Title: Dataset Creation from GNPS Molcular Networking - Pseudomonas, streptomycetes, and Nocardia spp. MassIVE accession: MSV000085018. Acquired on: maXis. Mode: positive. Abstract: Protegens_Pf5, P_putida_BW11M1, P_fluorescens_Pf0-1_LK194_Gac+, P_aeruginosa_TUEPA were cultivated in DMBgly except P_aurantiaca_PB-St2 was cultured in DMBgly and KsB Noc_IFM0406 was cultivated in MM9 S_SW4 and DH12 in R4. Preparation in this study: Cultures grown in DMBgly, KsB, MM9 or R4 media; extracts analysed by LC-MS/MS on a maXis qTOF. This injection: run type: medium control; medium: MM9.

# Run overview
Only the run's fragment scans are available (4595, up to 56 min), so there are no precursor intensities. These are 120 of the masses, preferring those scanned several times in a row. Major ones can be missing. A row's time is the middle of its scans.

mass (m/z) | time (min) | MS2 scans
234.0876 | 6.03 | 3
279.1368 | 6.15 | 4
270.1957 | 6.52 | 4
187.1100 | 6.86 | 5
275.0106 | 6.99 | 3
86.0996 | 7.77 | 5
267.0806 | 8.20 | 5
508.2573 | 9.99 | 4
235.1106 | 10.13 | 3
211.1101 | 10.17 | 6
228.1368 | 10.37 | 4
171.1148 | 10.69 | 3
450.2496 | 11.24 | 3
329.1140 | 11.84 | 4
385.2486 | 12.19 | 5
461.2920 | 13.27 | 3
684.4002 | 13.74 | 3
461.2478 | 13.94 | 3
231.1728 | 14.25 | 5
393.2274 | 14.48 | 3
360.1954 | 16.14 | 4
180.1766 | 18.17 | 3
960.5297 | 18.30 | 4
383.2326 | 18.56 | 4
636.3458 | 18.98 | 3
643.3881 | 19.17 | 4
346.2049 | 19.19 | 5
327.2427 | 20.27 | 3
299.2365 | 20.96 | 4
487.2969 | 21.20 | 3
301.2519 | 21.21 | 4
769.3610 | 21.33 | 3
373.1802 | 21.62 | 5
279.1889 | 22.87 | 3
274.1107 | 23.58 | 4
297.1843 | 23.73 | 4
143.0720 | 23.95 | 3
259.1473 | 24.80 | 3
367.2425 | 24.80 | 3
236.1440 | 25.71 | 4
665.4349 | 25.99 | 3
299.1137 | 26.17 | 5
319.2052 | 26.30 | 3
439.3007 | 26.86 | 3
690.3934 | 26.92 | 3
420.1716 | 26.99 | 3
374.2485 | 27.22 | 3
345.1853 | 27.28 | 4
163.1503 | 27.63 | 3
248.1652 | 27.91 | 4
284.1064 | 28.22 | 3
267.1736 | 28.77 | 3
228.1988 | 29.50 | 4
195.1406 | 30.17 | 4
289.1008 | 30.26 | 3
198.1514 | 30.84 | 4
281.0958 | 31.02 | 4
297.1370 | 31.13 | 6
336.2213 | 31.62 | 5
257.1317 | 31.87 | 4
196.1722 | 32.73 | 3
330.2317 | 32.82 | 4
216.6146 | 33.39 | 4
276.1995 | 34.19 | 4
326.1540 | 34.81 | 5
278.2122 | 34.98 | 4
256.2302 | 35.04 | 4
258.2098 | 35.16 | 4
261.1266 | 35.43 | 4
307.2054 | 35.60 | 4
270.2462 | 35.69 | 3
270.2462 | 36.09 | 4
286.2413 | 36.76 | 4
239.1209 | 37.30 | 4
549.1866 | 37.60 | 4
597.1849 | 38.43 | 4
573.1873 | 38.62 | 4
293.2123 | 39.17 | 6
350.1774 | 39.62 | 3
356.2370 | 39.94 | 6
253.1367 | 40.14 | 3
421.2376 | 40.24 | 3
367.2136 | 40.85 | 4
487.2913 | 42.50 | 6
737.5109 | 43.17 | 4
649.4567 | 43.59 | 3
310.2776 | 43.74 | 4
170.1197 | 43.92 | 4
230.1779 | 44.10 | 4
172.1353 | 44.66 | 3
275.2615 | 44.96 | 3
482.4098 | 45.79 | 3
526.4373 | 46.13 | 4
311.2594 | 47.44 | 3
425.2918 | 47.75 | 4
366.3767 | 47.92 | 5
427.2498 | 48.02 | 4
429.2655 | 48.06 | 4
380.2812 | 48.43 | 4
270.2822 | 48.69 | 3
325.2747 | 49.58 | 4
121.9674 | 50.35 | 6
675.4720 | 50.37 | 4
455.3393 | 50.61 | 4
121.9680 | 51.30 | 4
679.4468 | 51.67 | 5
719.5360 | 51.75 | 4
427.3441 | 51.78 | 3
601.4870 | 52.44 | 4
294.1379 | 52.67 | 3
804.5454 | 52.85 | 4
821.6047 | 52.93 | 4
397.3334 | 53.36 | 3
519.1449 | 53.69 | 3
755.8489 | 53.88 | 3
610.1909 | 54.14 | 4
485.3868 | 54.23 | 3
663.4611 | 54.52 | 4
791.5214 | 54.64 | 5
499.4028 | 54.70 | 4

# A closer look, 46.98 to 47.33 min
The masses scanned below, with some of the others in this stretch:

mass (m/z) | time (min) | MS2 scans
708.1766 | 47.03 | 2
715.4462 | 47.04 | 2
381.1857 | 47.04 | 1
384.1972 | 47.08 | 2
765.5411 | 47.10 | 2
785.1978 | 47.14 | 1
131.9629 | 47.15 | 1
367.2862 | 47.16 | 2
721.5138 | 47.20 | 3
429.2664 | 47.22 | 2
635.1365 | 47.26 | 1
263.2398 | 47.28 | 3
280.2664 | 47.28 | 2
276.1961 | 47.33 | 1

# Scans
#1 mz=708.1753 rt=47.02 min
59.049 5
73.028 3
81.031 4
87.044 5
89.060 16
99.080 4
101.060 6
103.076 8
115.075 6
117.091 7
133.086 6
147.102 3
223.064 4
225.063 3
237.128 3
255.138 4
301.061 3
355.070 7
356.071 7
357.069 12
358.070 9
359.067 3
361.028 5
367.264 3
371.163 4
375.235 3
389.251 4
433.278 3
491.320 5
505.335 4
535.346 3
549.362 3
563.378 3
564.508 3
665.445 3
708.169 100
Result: Low-mass fragments fit 147.102 C7H15O3+, 133.086 C6H13O3+, 117.091 C6H13O2+, 103.076 C5H11O2+, 101.060 C5H9O2+, 99.080 C6H11O+, 89.060 C4H9O2+, 87.044 C4H7O2+, 73.028 C3H5O2+, 59.049 C3H7O+. Possible markers: 133.086 (polyethylene glycol unit), 89.060 (polyethylene glycol unit).

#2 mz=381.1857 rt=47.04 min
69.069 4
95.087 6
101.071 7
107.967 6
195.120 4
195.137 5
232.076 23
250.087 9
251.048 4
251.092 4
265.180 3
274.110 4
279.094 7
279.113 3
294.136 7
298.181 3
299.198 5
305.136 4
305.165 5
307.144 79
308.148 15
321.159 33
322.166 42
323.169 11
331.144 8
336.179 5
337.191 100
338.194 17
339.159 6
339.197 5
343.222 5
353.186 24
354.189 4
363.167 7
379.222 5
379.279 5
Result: Ion formula probably C22H25N2O4+.
Peak formulas, by exact mass: 353.186: C21H25N2O3+ (CO lost) | 339.159: C21H23O4+ (CH2N2 lost) | 337.191: C21H25N2O2+ (CO2 lost) | 331.144: C21H19N2O2+ | 321.159: C20H21N2O2+ (C2H4O2 lost) | 307.144: C19H19N2O2+ (C3H6O2 lost) | 305.165: C20H21N2O+ (C2H4O3 lost) | 250.087: C16H12NO2+ | 232.076: C16H10NO+ | 101.071: C4H9N2O+ | 69.069: C5H9+

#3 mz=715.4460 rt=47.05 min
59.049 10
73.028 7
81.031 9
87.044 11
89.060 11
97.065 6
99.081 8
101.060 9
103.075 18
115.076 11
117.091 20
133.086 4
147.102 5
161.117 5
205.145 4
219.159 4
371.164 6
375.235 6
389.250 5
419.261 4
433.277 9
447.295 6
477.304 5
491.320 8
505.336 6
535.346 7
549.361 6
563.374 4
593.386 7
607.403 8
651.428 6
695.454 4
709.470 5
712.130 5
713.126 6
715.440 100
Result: Low-mass fragments fit 161.117 C8H17O3+, 147.102 C7H15O3+, 133.086 C6H13O3+, 117.091 C6H13O2+, 115.076 C6H11O2+, 103.075 C5H11O2+, 101.060 C5H9O2+, 99.081 C6H11O+, 97.065 C6H9O+, 89.060 C4H9O2+, 87.044 C4H7O2+, 73.028 C3H5O2+, 59.049 C3H7O+. Possible markers: 133.086 (polyethylene glycol unit), 89.060 (polyethylene glycol unit). Ranked ion formulas (unconfirmed): C39H64NaO10+, score 0.30.

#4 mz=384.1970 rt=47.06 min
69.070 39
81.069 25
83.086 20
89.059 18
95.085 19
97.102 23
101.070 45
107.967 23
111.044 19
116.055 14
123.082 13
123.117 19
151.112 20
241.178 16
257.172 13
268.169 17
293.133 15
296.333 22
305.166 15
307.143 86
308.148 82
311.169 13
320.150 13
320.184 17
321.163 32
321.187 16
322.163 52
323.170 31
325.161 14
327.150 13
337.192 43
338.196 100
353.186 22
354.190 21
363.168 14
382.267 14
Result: Low-mass fragments fit 151.112 C10H15O+, 123.117 C9H15+, 97.102 C7H13+, 95.085 C7H11+, 83.086 C6H11+, 81.069 C6H9+, 69.070 C5H9+.

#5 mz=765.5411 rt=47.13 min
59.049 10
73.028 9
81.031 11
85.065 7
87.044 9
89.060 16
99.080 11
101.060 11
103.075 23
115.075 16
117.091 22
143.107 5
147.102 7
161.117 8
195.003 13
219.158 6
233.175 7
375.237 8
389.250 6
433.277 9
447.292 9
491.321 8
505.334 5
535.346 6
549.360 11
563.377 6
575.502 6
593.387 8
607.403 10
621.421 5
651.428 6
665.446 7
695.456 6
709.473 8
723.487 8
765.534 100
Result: Losses from the precursor: C3H6 to 723.487, C4H8 to 709.473. Low-mass fragments fit 161.117 C8H17O3+, 147.102 C7H15O3+, 143.107 C8H15O2+, 117.091 C6H13O2+, 115.075 C6H11O2+, 103.075 C5H11O2+, 101.060 C5H9O2+, 99.080 C6H11O+, 89.060 C4H9O2+, 87.044 C4H7O2+, 85.065 C5H9O+, 73.028 C3H5O2+, 59.049 C3H7O+. Possible markers: 89.060 (polyethylene glycol unit).

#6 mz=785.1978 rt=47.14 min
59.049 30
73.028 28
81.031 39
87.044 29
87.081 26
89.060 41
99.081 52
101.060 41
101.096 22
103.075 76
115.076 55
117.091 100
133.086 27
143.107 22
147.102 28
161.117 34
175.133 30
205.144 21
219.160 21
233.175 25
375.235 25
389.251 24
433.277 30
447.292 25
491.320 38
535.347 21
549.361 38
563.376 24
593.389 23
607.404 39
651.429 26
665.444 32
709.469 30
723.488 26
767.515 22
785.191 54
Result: Low-mass fragments fit 161.117 C8H17O3+, 147.102 C7H15O3+, 143.107 C8H15O2+, 133.086 C6H13O3+, 117.091 C6H13O2+, 115.076 C6H11O2+, 103.075 C5H11O2+, 101.096 C6H13O+, 101.060 C5H9O2+, 99.081 C6H11O+, 89.060 C4H9O2+, 87.081 C5H11O+, 87.044 C4H7O2+, 73.028 C3H5O2+, 59.049 C3H7O+. Possible markers: 133.086 (polyethylene glycol unit), 89.060 (polyethylene glycol unit).

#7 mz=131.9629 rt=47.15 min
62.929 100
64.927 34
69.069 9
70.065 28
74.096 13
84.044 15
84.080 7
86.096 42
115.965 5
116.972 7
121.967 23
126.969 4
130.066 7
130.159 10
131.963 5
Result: Likely inorganic or metal-containing ion.

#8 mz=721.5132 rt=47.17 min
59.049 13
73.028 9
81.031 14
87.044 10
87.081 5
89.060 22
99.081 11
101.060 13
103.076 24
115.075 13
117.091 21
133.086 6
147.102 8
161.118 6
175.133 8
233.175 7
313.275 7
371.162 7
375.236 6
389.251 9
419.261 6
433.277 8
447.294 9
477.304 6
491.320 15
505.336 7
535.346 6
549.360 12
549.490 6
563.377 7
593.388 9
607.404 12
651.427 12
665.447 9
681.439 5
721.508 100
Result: Ion formula probably C36H74NaO12+.
Peak formulas, by exact mass: 721.508: C36H74NaO12+ precursor | 665.447: C32H66NaO12+ (C4H8 lost) | 651.427: C31H64NaO12+ (C5H10 lost) | 607.404: C29H60NaO11+ | 593.388: C28H58NaO11+ | 563.377: C27H56NaO10+ | 549.490: C35H65O4+ | 549.360: C26H54NaO10+ | 535.346: C25H52NaO10+ | 505.336: C24H50NaO9+ | 491.320: C23H48NaO9+ | 477.304: C22H46NaO9+ | 447.294: C21H44NaO8+ | 433.277: C20H42NaO8+ | 419.261: C19H40NaO8+ | 389.251: C18H38NaO7+ | 375.236: C17H36NaO7+ | 313.275: C19H37O3+ | 233.175: C12H25O4+ | 175.133: C9H19O3+ | 161.118: C8H17O3+ | 147.102: C7H15O3+ | 133.086: C6H13O3+ | 117.091: C6H13O2+ | 115.075: C6H11O2+ | 103.076: C5H11O2+ | 101.060: C5H9O2+ | 99.081: C6H11O+ | 89.060: C4H9O2+ | 87.081: C5H11O+ | 87.044: C4H7O2+ | 81.031: C3H6NaO+ | 73.028: C3H5O2+ | 59.049: C3H7O+

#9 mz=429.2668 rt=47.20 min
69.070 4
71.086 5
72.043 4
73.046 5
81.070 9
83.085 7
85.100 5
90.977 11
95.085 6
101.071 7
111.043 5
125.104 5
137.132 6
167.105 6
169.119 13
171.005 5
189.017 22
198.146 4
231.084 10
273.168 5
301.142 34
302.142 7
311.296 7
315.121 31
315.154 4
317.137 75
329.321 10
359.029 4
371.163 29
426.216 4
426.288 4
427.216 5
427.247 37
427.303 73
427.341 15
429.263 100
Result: Composition C24H38NaO5+; not identified further. A better scan would help confirm this.

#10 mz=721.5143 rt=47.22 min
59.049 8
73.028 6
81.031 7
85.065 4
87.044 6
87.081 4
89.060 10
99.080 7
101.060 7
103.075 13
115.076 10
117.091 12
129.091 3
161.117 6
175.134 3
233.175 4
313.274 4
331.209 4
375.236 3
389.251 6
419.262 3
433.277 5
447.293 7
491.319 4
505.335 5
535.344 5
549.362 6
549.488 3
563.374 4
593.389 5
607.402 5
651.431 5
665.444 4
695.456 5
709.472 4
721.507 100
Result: Ion formula probably C36H74NaO12+.
Peak formulas, by exact mass: 721.507: C36H74NaO12+ precursor | 665.444: C32H66NaO12+ (C4H8 lost) | 651.431: C31H64NaO12+ (C5H10 lost) | 607.402: C29H60NaO11+ | 593.389: C28H58NaO11+ | 549.362: C26H54NaO10+ | 535.344: C25H52NaO10+ | 505.335: C24H50NaO9+ | 491.319: C23H48NaO9+ | 447.293: C21H44NaO8+ | 433.277: C20H42NaO8+ | 419.262: C19H40NaO8+ | 389.251: C18H38NaO7+ | 375.236: C17H36NaO7+ | 331.209: C15H32NaO6+ | 313.274: C19H37O3+ | 233.175: C12H25O4+ | 175.134: C9H19O3+ | 161.117: C8H17O3+ | 129.091: C7H13O2+ | 117.091: C6H13O2+ | 115.076: C6H11O2+ | 103.075: C5H11O2+ | 101.060: C5H9O2+ | 99.080: C6H11O+ | 89.060: C4H9O2+ | 87.081: C5H11O+ | 87.044: C4H7O2+ | 85.065: C5H9O+ | 81.031: C3H6NaO+ | 73.028: C3H5O2+ | 59.049: C3H7O+

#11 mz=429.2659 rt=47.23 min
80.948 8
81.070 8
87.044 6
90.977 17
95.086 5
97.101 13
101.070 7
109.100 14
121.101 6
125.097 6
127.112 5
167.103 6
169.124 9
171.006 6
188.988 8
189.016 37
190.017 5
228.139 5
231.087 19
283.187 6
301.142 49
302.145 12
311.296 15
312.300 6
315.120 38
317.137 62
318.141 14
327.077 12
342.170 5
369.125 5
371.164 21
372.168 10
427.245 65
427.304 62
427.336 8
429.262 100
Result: Ion C24H38NaO5+, likely [M+Na]+ of C24H38O5; structure open.

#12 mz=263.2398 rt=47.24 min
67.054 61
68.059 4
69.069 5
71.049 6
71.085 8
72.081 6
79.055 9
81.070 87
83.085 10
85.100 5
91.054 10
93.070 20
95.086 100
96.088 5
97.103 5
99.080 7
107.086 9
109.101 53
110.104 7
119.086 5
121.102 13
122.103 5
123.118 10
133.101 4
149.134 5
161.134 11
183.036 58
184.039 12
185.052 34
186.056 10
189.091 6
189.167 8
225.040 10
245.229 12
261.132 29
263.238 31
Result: Composition C18H31O+; not identified further.
Peak formulas, by exact mass: 263.238: C18H31O+ precursor | 133.101: C10H13+ | 121.102: C9H13+ | 119.086: C9H11+ | 109.101: C8H13+ | 107.086: C8H11+ | 99.080: C6H11O+ | 95.086: C7H11+ | 93.070: C7H9+ | 91.054: C7H7+ | 85.100: C6H13+ | 83.085: C6H11+ | 81.070: C6H9+ | 79.055: C6H7+ | 71.085: C5H11+ | 71.049: C4H7O+ | 69.069: C5H9+ | 67.054: C5H7+

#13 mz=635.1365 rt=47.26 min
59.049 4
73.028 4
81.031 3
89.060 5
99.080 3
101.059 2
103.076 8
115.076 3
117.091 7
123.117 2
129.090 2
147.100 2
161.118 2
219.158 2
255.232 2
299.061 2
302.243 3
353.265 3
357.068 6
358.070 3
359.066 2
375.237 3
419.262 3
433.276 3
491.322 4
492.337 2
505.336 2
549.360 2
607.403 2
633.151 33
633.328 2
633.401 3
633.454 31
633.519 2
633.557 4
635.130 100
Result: Low-mass fragments fit 123.117 C9H15+, 115.076 C6H11O2+, 103.076 C5H11O2+, 89.060 C4H9O2+, 59.049 C3H7O+.

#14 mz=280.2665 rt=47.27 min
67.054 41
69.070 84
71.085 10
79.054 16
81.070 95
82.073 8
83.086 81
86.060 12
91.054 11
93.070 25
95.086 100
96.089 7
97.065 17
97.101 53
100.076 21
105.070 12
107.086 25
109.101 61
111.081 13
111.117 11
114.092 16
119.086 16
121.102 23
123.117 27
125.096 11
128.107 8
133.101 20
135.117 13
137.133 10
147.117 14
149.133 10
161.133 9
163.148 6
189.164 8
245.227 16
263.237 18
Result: Composition C18H34NO+; not identified further. Likely class: Fatty Acyls.
Peak formulas, by exact mass: 263.237: C18H31O+ (NH3 lost) | 245.227: C18H29+ (H2O + NH3 lost) | 163.148: C12H19+ | 149.133: C11H17+ | 147.117: C11H15+ | 137.133: C10H17+ | 135.117: C10H15+ | 133.101: C10H13+ | 128.107: C7H14NO+ | 125.096: C8H13O+ | 123.117: C9H15+ | 121.102: C9H13+ | 119.086: C9H11+ | 114.092: C6H12NO+ | 111.117: C8H15+ | 111.081: C7H11O+ | 109.101: C8H13+ | 107.086: C8H11+ | 105.070: C8H9+ | 100.076: C5H10NO+ | 97.101: C7H13+ | 97.065: C6H9O+ | 95.086: C7H11+ | 93.070: C7H9+ | 91.054: C7H7+ | 86.060: C4H8NO+ | 83.086: C6H11+ | 81.070: C6H9+ | 79.054: C6H7+ | 71.085: C5H11+ | 69.070: C5H9+ | 67.054: C5H7+

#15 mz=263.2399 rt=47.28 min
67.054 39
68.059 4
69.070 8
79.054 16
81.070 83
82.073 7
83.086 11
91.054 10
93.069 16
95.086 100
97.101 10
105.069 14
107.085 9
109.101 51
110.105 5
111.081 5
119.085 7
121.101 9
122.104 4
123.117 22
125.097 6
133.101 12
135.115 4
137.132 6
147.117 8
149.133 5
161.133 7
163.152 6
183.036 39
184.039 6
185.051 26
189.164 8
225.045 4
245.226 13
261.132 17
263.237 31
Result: Composition C18H31O+; not identified further.
Peak formulas, by exact mass: 263.237: C18H31O+ precursor | 189.164: C14H21+ (C4H10O lost) | 161.133: C12H17+ | 149.133: C11H17+ | 147.117: C11H15+ | 137.132: C10H17+ | 133.101: C10H13+ | 125.097: C8H13O+ | 123.117: C9H15+ | 121.101: C9H13+ | 119.085: C9H11+ | 111.081: C7H11O+ | 109.101: C8H13+ | 107.085: C8H11+ | 105.069: C8H9+ | 97.101: C7H13+ | 95.086: C7H11+ | 93.069: C7H9+ | 91.054: C7H7+ | 83.086: C6H11+ | 81.070: C6H9+ | 79.054: C6H7+ | 69.070: C5H9+ | 67.054: C5H7+

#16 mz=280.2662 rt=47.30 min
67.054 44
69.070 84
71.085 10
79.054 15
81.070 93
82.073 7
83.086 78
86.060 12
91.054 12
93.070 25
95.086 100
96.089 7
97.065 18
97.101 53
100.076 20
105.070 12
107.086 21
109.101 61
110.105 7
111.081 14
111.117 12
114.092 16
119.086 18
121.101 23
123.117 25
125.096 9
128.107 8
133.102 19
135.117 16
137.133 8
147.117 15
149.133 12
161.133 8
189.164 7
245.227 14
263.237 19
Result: Composition C18H34NO+; not identified further. Likely class: Fatty Acyls.
Peak formulas, by exact mass: 263.237: C18H31O+ (NH3 lost) | 245.227: C18H29+ (H2O + NH3 lost) | 149.133: C11H17+ | 147.117: C11H15+ | 137.133: C10H17+ | 135.117: C10H15+ | 133.102: C10H13+ | 128.107: C7H14NO+ | 125.096: C8H13O+ | 123.117: C9H15+ | 121.101: C9H13+ | 119.086: C9H11+ | 114.092: C6H12NO+ | 111.117: C8H15+ | 111.081: C7H11O+ | 109.101: C8H13+ | 107.086: C8H11+ | 105.070: C8H9+ | 100.076: C5H10NO+ | 97.101: C7H13+ | 97.065: C6H9O+ | 95.086: C7H11+ | 93.070: C7H9+ | 91.054: C7H7+ | 86.060: C4H8NO+ | 83.086: C6H11+ | 81.070: C6H9+ | 79.054: C6H7+ | 71.085: C5H11+ | 69.070: C5H9+ | 67.054: C5H7+

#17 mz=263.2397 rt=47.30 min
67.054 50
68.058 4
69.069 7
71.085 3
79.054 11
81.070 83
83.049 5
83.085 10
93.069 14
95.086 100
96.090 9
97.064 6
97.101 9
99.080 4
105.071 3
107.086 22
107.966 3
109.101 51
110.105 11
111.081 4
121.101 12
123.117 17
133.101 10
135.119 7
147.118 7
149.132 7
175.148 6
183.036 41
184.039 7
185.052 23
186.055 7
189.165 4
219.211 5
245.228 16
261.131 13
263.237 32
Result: Composition C18H31O+; not identified further. Likely class: Fatty Acyls.
Peak formulas, by exact mass: 263.237: C18H31O+ precursor | 219.211: C16H27+ (C2H4O lost) | 189.165: C14H21+ (C4H10O lost) | 175.148: C13H19+ (C5H12O lost) | 149.132: C11H17+ | 147.118: C11H15+ | 133.101: C10H13+ | 123.117: C9H15+ | 121.101: C9H13+ | 109.101: C8H13+ | 107.086: C8H11+ | 97.101: C7H13+ | 97.064: C6H9O+ | 95.086: C7H11+ | 93.069: C7H9+ | 83.085: C6H11+ | 83.049: C5H7O+ | 81.070: C6H9+ | 79.054: C6H7+ | 69.069: C5H9+ | 67.054: C5H7+

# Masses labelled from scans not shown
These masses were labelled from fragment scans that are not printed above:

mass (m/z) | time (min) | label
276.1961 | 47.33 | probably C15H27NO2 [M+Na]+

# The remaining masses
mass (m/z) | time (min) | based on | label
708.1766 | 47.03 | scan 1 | no label
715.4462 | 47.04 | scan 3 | no label
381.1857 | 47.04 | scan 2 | tentatively C22H25N2O4+
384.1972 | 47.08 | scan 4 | no label
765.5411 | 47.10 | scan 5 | no label
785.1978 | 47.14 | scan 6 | no label
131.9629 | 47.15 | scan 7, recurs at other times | probably an inorganic or metal-containing ion (perhaps background, or a peak's tail)
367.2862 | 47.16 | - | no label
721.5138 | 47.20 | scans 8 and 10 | tentatively C36H74NaO12+
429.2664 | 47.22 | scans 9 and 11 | probably C24H38O5 [M+Na]+
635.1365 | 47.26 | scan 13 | no label
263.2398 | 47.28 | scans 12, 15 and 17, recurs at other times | C18H31O+ (perhaps background, or a peak's tail)
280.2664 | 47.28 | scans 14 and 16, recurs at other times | C18H34NO+ (perhaps background, or a peak's tail)